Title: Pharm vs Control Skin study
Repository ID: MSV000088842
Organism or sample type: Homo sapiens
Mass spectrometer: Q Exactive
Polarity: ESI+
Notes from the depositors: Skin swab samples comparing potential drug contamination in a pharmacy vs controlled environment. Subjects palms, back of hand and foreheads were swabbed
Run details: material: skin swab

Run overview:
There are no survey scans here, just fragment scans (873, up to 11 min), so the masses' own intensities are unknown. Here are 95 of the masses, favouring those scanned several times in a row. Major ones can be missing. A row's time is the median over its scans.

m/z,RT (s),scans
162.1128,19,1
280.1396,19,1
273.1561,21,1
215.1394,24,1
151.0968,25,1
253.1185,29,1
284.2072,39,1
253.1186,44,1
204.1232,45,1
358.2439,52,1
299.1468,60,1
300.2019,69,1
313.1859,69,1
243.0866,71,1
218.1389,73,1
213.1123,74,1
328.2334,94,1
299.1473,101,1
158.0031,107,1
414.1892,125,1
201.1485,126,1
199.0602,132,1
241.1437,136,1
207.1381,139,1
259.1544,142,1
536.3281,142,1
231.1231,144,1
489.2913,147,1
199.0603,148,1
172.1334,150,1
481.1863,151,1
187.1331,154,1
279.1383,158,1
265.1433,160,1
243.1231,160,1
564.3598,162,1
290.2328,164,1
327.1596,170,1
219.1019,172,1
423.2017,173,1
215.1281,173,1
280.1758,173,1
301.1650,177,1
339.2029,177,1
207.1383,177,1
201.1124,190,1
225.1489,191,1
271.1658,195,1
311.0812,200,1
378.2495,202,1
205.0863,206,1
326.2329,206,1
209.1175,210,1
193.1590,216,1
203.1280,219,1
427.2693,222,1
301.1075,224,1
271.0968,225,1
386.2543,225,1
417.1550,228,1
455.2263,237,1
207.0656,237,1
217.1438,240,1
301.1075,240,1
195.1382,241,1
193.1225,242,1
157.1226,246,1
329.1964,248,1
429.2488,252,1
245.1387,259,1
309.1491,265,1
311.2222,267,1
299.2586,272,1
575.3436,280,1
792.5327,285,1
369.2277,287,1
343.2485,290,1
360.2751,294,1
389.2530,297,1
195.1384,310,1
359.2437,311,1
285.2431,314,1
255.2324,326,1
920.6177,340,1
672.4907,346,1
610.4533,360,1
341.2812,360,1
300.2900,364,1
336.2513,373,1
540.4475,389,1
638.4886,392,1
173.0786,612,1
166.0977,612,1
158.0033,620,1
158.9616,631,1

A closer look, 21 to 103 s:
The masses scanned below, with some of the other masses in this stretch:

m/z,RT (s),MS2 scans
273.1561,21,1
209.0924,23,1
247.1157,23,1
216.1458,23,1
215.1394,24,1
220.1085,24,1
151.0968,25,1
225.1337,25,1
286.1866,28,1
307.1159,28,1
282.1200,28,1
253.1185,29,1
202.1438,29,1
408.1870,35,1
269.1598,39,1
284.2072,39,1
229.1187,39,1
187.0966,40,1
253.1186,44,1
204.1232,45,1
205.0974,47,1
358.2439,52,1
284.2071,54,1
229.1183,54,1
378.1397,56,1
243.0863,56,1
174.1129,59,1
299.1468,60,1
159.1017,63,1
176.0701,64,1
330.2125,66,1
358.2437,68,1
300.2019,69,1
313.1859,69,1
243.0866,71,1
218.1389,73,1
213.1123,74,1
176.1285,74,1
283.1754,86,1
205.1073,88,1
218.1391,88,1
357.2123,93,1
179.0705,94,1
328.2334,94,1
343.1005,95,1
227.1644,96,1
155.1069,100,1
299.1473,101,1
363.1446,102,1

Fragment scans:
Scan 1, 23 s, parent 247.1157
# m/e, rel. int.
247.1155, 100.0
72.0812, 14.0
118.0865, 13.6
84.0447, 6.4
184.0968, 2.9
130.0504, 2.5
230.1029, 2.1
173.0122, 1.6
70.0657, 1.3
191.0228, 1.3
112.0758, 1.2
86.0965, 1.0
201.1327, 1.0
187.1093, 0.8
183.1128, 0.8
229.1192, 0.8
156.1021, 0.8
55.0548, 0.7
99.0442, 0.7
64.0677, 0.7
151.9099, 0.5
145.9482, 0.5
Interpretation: The ion is C9H20NaO6+. This ion alone may not settle the call.

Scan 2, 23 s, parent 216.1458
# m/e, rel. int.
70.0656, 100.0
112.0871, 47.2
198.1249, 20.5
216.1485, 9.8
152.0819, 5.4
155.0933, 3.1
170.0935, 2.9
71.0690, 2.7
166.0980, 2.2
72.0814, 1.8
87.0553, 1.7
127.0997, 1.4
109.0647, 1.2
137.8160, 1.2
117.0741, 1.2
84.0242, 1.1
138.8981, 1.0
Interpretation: The ion is C8H18N5O2+. This ion alone may not settle the call.
Peaks: 70.0656: C4H8N+; 112.0871: C5H10N3+; 152.0819: C7H10N3O+

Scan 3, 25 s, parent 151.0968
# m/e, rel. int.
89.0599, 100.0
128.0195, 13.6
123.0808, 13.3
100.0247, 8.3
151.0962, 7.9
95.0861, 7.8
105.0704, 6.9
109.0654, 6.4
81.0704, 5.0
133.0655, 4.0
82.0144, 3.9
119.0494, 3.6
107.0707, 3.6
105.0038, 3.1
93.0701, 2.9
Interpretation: The ion is C6H15O4+. Likely class: Organooxygen compounds. May be an in-source fragment.
Peaks: 89.0599: C4H9O2+; 151.0962: C6H15O4+ (precursor)

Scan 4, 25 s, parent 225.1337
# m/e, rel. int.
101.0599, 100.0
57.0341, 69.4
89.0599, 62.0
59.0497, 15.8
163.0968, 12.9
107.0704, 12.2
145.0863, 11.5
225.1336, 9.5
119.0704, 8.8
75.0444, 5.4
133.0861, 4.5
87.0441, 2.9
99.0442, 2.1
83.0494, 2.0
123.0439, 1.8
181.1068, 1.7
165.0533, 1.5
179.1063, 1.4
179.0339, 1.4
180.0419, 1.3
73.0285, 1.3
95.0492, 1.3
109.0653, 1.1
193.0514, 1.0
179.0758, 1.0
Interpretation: C9H21O6+; most likely C9H20O6 as [M+H]+. No structure assigned.
Chance of each structure for C9H20O6 [M+H]+: 3-[2-[2-(2-hydroxyethoxy)ethoxy]ethoxy]propane-1,2-diol, OCCOCCOCCOCC(O)CO: 22%; OCCOCCOCC(O)COCCO: 9%; 2-[2,3-bis(2-hydroxyethoxy)propoxy]ethanol, OCCOCC(COCCO)OCCO: 4%; something else: 65%
Peaks: 57.0341: C3H5O+; 59.0497: C3H7O+; 75.0444: C3H7O2+; 89.0599: C4H9O2+; 101.0599: C5H9O2+; 107.0704: C4H11O3+; 119.0704: C5H11O3+; 133.0861: C6H13O3+; 145.0863: C7H13O3+; 163.0968: C7H15O4+; 225.1336: C9H21O6+ (precursor)

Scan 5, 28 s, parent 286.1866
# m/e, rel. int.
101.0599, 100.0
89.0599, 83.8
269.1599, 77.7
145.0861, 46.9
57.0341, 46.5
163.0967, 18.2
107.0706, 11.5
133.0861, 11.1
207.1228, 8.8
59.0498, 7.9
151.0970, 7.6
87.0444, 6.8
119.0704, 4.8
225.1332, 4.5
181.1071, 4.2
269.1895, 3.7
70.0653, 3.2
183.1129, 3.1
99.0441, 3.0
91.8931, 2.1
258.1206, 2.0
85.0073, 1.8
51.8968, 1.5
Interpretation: C11H28NO7+; most likely C11H24O7 as [M+NH4]+. No structure assigned.
Peaks: 57.0341: C3H5O+; 59.0498: C3H7O+; 87.0444: C4H7O2+; 89.0599: C4H9O2+; 101.0599: C5H9O2+; 107.0706: C4H11O3+; 119.0704: C5H11O3+; 133.0861: C6H13O3+; 145.0861: C7H13O3+; 151.0970: C6H15O4+; 181.1071: C7H17O5+; 207.1228: C9H19O5+; 225.1332: C9H21O6+; 269.1599: C11H25O7+

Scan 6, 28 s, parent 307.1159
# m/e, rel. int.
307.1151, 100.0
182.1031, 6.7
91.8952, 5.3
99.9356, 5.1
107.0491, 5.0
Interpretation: Comes out with scan 5, and together they fit one molecule, C11H24O7, as [M+NH4]+ there and [M+K]+ here. The ion is then C11H24KO7+.

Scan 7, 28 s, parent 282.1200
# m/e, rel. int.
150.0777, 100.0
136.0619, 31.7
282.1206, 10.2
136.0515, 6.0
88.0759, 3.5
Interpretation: The ion is C11H16N5O4+.
Peaks: 136.0515: C6H6N3O+; 136.0619: C5H6N5+; 150.0777: C6H8N5+; 282.1206: C11H16N5O4+ (precursor)

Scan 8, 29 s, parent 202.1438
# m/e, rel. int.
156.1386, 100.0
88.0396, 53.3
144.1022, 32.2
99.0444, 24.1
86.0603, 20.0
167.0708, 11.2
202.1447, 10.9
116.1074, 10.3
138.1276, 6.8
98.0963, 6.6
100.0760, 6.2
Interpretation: C10H20NO3+; most likely C10H19NO3 as [M+H]+. No structure assigned. Likely class: Carboxylic acids and derivatives.
Chance of each structure for C10H19NO3 [M+H]+: CC(=O)CCNC(CC(C)C)C(=O)O (in silico): 22%; something else: 78%
Peaks: 86.0603: C4H8NO+; 88.0396: C3H6NO2+; 98.0963: C6H12N+; 99.0444: C5H7O2+; 100.0760: C5H10NO+; 116.1074: C6H14NO+; 138.1276: C9H16N+; 144.1022: C7H14NO2+; 156.1386: C9H18NO+; 202.1447: C10H20NO3+ (precursor)

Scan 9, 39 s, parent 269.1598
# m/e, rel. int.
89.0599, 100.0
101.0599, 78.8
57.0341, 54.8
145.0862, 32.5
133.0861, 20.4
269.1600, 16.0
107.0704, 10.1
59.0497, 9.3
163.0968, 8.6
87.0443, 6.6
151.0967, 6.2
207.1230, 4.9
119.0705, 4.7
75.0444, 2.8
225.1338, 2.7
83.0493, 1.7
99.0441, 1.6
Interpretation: C11H25O7+; most likely C11H24O7 as [M+H]+. No structure assigned. Likely class: Glycerolipids.
Chance of each structure for C11H24O7 [M+H]+: 1,3-bis[2-(2-hydroxyethoxy)ethoxy]propan-2-ol, OCCOCCOCC(O)COCCOCCO: 15%; OCCOCCOCCOCC(O)COCCO (in silico): 8%; OCCOCCOCCOCCOCC(O)CO: 8%; 2-[2-[1,3-bis(2-hydroxyethoxy)propan-2-yloxy]ethoxy]ethanol, OCCOCCOC(COCCO)COCCO: 4%; something else: 65%
Peaks: 57.0341: C3H5O+; 59.0497: C3H7O+; 87.0443: C4H7O2+; 89.0599: C4H9O2+; 101.0599: C5H9O2+; 107.0704: C4H11O3+; 119.0705: C5H11O3+; 133.0861: C6H13O3+; 145.0862: C7H13O3+; 151.0967: C6H15O4+; 163.0968: C7H15O4+; 207.1230: C9H19O5+; 269.1600: C11H25O7+ (precursor)

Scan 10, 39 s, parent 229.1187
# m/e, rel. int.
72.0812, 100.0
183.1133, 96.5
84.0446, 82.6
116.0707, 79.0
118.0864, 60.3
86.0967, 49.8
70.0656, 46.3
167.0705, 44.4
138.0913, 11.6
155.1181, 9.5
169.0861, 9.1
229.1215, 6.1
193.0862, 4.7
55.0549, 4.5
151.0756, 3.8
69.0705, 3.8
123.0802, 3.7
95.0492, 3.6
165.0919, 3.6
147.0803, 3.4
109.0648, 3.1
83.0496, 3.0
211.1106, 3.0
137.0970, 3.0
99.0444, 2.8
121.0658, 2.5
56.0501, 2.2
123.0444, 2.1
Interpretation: C10H16N2O4, seen as [M+H]+. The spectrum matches Pyroglutamylvaline, CC(C)C(NC(=O)C1CCC(=O)N1)C(=O)O (MSI level 2). Stereochemistry is not determined. Class: Organic acids and derivatives > Carboxylic acids and derivatives.
Peaks: 55.0549: C4H7+; 56.0501: C3H6N+; 69.0705: C5H9+; 70.0656: C4H8N+ pyrrolinium (proline/pyrrolidine immonium); 72.0812: C4H10N+ valine immonium; 84.0446: C4H6NO+ (piece *C1CCC(=O)N1); 86.0967: C5H12N+; 116.0707: C5H10NO2+; 118.0864: C5H12NO2+; 138.0913: C8H12NO+; 155.1181: C8H15N2O+; 183.1133: C9H15N2O2+

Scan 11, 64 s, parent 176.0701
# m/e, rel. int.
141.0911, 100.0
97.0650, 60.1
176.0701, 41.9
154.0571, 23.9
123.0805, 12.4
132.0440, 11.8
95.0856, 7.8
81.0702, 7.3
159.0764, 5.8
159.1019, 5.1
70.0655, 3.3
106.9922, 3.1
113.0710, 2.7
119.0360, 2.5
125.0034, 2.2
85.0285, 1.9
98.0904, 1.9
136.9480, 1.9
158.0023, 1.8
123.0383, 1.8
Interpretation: Fragments with one fitting formula: 123.0805 C8H11O+, 97.0650 C6H9O+, 95.0856 C7H11+, 81.0702 C6H9+.

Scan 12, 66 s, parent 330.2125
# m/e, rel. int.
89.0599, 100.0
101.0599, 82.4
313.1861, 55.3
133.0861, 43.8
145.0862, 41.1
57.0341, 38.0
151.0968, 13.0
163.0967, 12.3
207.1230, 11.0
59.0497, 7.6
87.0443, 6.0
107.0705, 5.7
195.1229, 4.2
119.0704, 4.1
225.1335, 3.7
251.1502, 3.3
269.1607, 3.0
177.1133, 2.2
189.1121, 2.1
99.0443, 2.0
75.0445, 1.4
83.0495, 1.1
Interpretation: C13H32NO8+; most likely C13H28O8 as [M+NH4]+. No structure assigned. Likely class: Glycerolipids.
Chance of each structure for C13H28O8 [M+NH4]+: OCCOCCOCCOCC(O)COCCOCCO (in silico): 16%; OCCOCCOCCOCC(CO)OCCOCCO: 4%; pentaerythritol ethoxylate (3/4 EO/OH), OCCOCC(COCCO)(COCCO)COCCO: 3%; something else: 77%
Peaks: 57.0341: C3H5O+; 59.0497: C3H7O+; 87.0443: C4H7O2+; 89.0599: C4H9O2+; 101.0599: C5H9O2+; 107.0705: C4H11O3+; 119.0704: C5H11O3+; 133.0861: C6H13O3+; 145.0862: C7H13O3+; 151.0968: C6H15O4+; 163.0967: C7H15O4+; 195.1229: C8H19O5+; 313.1861: C13H29O8+

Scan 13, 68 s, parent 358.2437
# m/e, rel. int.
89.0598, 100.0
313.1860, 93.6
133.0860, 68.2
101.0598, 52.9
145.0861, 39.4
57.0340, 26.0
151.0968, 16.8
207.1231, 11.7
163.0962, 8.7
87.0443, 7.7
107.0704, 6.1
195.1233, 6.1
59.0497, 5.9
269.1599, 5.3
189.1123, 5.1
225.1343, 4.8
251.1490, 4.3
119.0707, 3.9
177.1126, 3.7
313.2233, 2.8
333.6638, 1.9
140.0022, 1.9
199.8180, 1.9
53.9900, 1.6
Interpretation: C15H36NO8+; most likely C15H32O8 as [M+NH4]+. No structure assigned.
Peaks: 57.0340: C3H5O+; 59.0497: C3H7O+; 87.0443: C4H7O2+; 89.0598: C4H9O2+; 101.0598: C5H9O2+; 107.0704: C4H11O3+; 133.0860: C6H13O3+; 145.0861: C7H13O3+; 151.0968: C6H15O4+; 163.0962: C7H15O4+; 189.1123: C9H17O4+; 195.1233: C8H19O5+; 225.1343: C9H21O6+; 269.1599: C11H25O7+; 313.1860: C13H29O8+

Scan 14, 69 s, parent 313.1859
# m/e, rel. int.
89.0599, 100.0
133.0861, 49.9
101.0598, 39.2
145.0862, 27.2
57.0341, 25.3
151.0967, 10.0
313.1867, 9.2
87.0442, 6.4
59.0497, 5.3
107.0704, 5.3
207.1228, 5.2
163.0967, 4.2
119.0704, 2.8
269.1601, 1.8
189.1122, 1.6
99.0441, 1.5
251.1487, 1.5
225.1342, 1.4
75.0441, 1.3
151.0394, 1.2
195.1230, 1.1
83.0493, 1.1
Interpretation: Elutes with scan 12, and the two masses fit one molecule, C13H28O8, as [M+NH4]+ there and [M+H]+ here. So this ion is probably C13H29O8+.
Chance of each structure for C13H28O8 [M+H]+: OCCOCCOCCOCC(O)COCCOCCO (in silico): 13%; OCCOCCOCCOCC(CO)OCCOCCO: 8%; OCCOCCOCC(COCCO)OCCOCCO: 4%; pentaerythritol ethoxylate (3/4 EO/OH), OCCOCC(COCCO)(COCCO)COCCO: 3%; something else: 72%
Peaks: 57.0341: C3H5O+; 59.0497: C3H7O+; 87.0442: C4H7O2+; 89.0599: C4H9O2+; 101.0598: C5H9O2+; 107.0704: C4H11O3+; 133.0861: C6H13O3+; 145.0862: C7H13O3+; 151.0967: C6H15O4+; 163.0967: C7H15O4+; 207.1228: C9H19O5+; 313.1867: C13H29O8+ (precursor)

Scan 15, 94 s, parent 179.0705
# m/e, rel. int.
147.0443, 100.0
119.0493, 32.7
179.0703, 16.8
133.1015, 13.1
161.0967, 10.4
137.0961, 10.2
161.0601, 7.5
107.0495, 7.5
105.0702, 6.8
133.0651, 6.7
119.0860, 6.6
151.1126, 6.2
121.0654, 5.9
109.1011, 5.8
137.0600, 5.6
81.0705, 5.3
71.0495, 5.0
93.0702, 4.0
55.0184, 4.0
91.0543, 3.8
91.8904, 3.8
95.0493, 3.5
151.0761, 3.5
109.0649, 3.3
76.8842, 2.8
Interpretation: Tentatively Methyl 4-hydroxycinnamate, COC(=O)C=Cc1ccc(O)cc1 or a related isomer (C10H10O3, [M+H]+).
Chance of each structure for C10H10O3 [M+H]+: Methyl 4-hydroxycinnamate, COC(=O)C=Cc1ccc(O)cc1: 39%; Coniferyl aldehyde, COc1cc(C=CC=O)ccc1O: 7%; something else: 54%
Peaks: 71.0495: C4H7O+; 81.0705: C6H9+; 93.0702: C7H9+; 105.0702: C8H9+; 107.0495: C7H7O+; 119.0493: C8H7O+; 121.0654: C8H9O+; 133.0651: C9H9O+; 137.0600: C8H9O2+; 147.0443: C9H7O2+; 161.0601: C10H9O2+; 179.0703: C10H11O3+ (precursor)

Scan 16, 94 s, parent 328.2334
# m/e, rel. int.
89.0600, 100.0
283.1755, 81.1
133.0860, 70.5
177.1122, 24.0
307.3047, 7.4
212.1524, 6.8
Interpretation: Tentatively CCOCCOCCOCCOCCOCCOCCO (C14H30O7, [M+NH4]+).
Chance of each structure for C14H30O7 [M+NH4]+: CCOCCOCCOCCOCCOCCOCCO: 63%; something else: 37%
Peaks: 89.0600: C4H9O2+; 133.0860: C6H13O3+; 177.1122: C8H17O4+; 283.1755: C12H27O7+

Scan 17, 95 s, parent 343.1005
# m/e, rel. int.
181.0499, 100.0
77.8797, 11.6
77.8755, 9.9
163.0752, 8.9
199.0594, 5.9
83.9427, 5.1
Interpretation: Tentative formulas, best first: C19H19O4S+, score 0.20; C13H20NaO9+, score 0.13.

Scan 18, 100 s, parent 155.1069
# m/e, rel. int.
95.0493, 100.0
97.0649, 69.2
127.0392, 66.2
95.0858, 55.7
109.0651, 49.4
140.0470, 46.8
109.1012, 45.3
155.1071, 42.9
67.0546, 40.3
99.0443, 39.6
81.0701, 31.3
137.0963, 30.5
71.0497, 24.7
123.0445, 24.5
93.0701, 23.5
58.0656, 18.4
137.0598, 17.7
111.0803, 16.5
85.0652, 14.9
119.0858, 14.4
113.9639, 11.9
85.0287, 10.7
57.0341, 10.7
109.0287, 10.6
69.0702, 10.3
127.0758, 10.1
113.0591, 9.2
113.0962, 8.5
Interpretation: C9H15O2+; most likely C9H14O2 as [M+H]+. No structure assigned.
Peaks: 57.0341: C3H5O+; 67.0546: C5H7+; 69.0702: C5H9+; 71.0497: C4H7O+; 81.0701: C6H9+; 85.0287: C4H5O2+; 85.0652: C5H9O+; 93.0701: C7H9+; 95.0493: C6H7O+; 95.0858: C7H11+; 97.0649: C6H9O+; 99.0443: C5H7O2+; 109.0651: C7H9O+; 109.1012: C8H13+; 111.0803: C7H11O+; 113.0591: C6H9O2+; 113.0962: C7H13O+; 119.0858: C9H11+; 127.0758: C7H11O2+; 137.0963: C9H13O+; 155.1071: C9H15O2+ (precursor)

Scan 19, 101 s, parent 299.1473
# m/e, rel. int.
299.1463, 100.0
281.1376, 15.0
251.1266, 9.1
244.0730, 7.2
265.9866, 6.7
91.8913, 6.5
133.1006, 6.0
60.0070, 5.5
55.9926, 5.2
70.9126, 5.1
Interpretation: The ion is C13H24NaO6+. A better scan would help confirm this.

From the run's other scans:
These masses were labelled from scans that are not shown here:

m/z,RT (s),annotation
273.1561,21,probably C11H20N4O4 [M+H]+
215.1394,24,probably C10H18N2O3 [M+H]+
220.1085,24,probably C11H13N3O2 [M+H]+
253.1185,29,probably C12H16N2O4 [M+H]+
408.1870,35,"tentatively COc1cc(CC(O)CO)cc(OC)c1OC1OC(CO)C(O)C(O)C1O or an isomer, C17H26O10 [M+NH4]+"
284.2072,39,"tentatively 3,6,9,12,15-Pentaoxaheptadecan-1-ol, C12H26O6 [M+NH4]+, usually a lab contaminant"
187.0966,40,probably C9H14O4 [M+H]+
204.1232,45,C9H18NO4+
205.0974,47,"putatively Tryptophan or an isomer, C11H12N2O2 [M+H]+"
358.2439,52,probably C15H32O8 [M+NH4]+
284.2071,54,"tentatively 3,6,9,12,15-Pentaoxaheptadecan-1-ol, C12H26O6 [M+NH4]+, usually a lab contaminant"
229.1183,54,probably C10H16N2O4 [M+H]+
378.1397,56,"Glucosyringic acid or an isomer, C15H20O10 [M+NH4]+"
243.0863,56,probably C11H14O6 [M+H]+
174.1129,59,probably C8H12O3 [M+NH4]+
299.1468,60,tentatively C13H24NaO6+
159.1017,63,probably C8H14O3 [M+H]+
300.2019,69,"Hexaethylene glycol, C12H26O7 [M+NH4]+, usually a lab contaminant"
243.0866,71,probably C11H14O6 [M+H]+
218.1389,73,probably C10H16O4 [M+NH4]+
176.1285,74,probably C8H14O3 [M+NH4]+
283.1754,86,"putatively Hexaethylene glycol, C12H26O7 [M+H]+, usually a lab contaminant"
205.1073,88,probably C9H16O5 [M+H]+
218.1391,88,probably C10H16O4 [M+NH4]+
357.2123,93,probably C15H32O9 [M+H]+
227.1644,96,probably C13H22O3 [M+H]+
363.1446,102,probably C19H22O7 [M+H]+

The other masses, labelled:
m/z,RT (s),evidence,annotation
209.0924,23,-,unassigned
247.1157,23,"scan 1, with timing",probably [M+Na]+ of the molecule that gives 225.1337 (C9H20O6)
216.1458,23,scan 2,probably C8H18N5O2+
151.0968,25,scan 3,C6H15O4+
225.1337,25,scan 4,probably C9H20O6 [M+H]+
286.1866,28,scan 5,probably C11H24O7 [M+NH4]+
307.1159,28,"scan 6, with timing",probably [M+K]+ of the molecule that gives 286.1866 (C11H24O7)
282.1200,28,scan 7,C11H16N5O4+
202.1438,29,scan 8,probably C10H19NO3 [M+H]+
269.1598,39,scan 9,probably C11H24O7 [M+H]+
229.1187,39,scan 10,"putatively Pyroglutamylvaline, C10H16N2O4 [M+H]+"
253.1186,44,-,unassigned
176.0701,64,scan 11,unassigned
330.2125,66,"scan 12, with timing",probably [M+NH4]+ of the molecule that gives 313.1859 (C13H28O8)
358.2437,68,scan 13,probably C15H32O8 [M+NH4]+
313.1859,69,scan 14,probably C13H28O8 [M+H]+
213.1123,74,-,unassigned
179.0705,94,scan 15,"tentatively Methyl 4-hydroxycinnamate or an isomer, C10H10O3 [M+H]+"
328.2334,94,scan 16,"tentatively CCOCCOCCOCCOCCOCCOCCO, C14H30O7 [M+NH4]+, usually a lab contaminant"
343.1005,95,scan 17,unassigned
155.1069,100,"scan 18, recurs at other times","probably C9H14O2 [M+H]+ (perhaps background, or a peak's tail)"
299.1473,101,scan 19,probably C13H24NaO6+

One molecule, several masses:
- At 25 s, 2 masses probably come from one molecule, C9H20O6: 225.1337 [M+H]+ and 247.1157 [M+Na]+.
- At 28 s, 2 masses probably come from one molecule, C11H24O7: 286.1866 [M+NH4]+ and 307.1159 [M+K]+.
- At 69 s, 2 masses probably come from one molecule, C13H28O8: 313.1859 [M+H]+ and 330.2125 [M+NH4]+.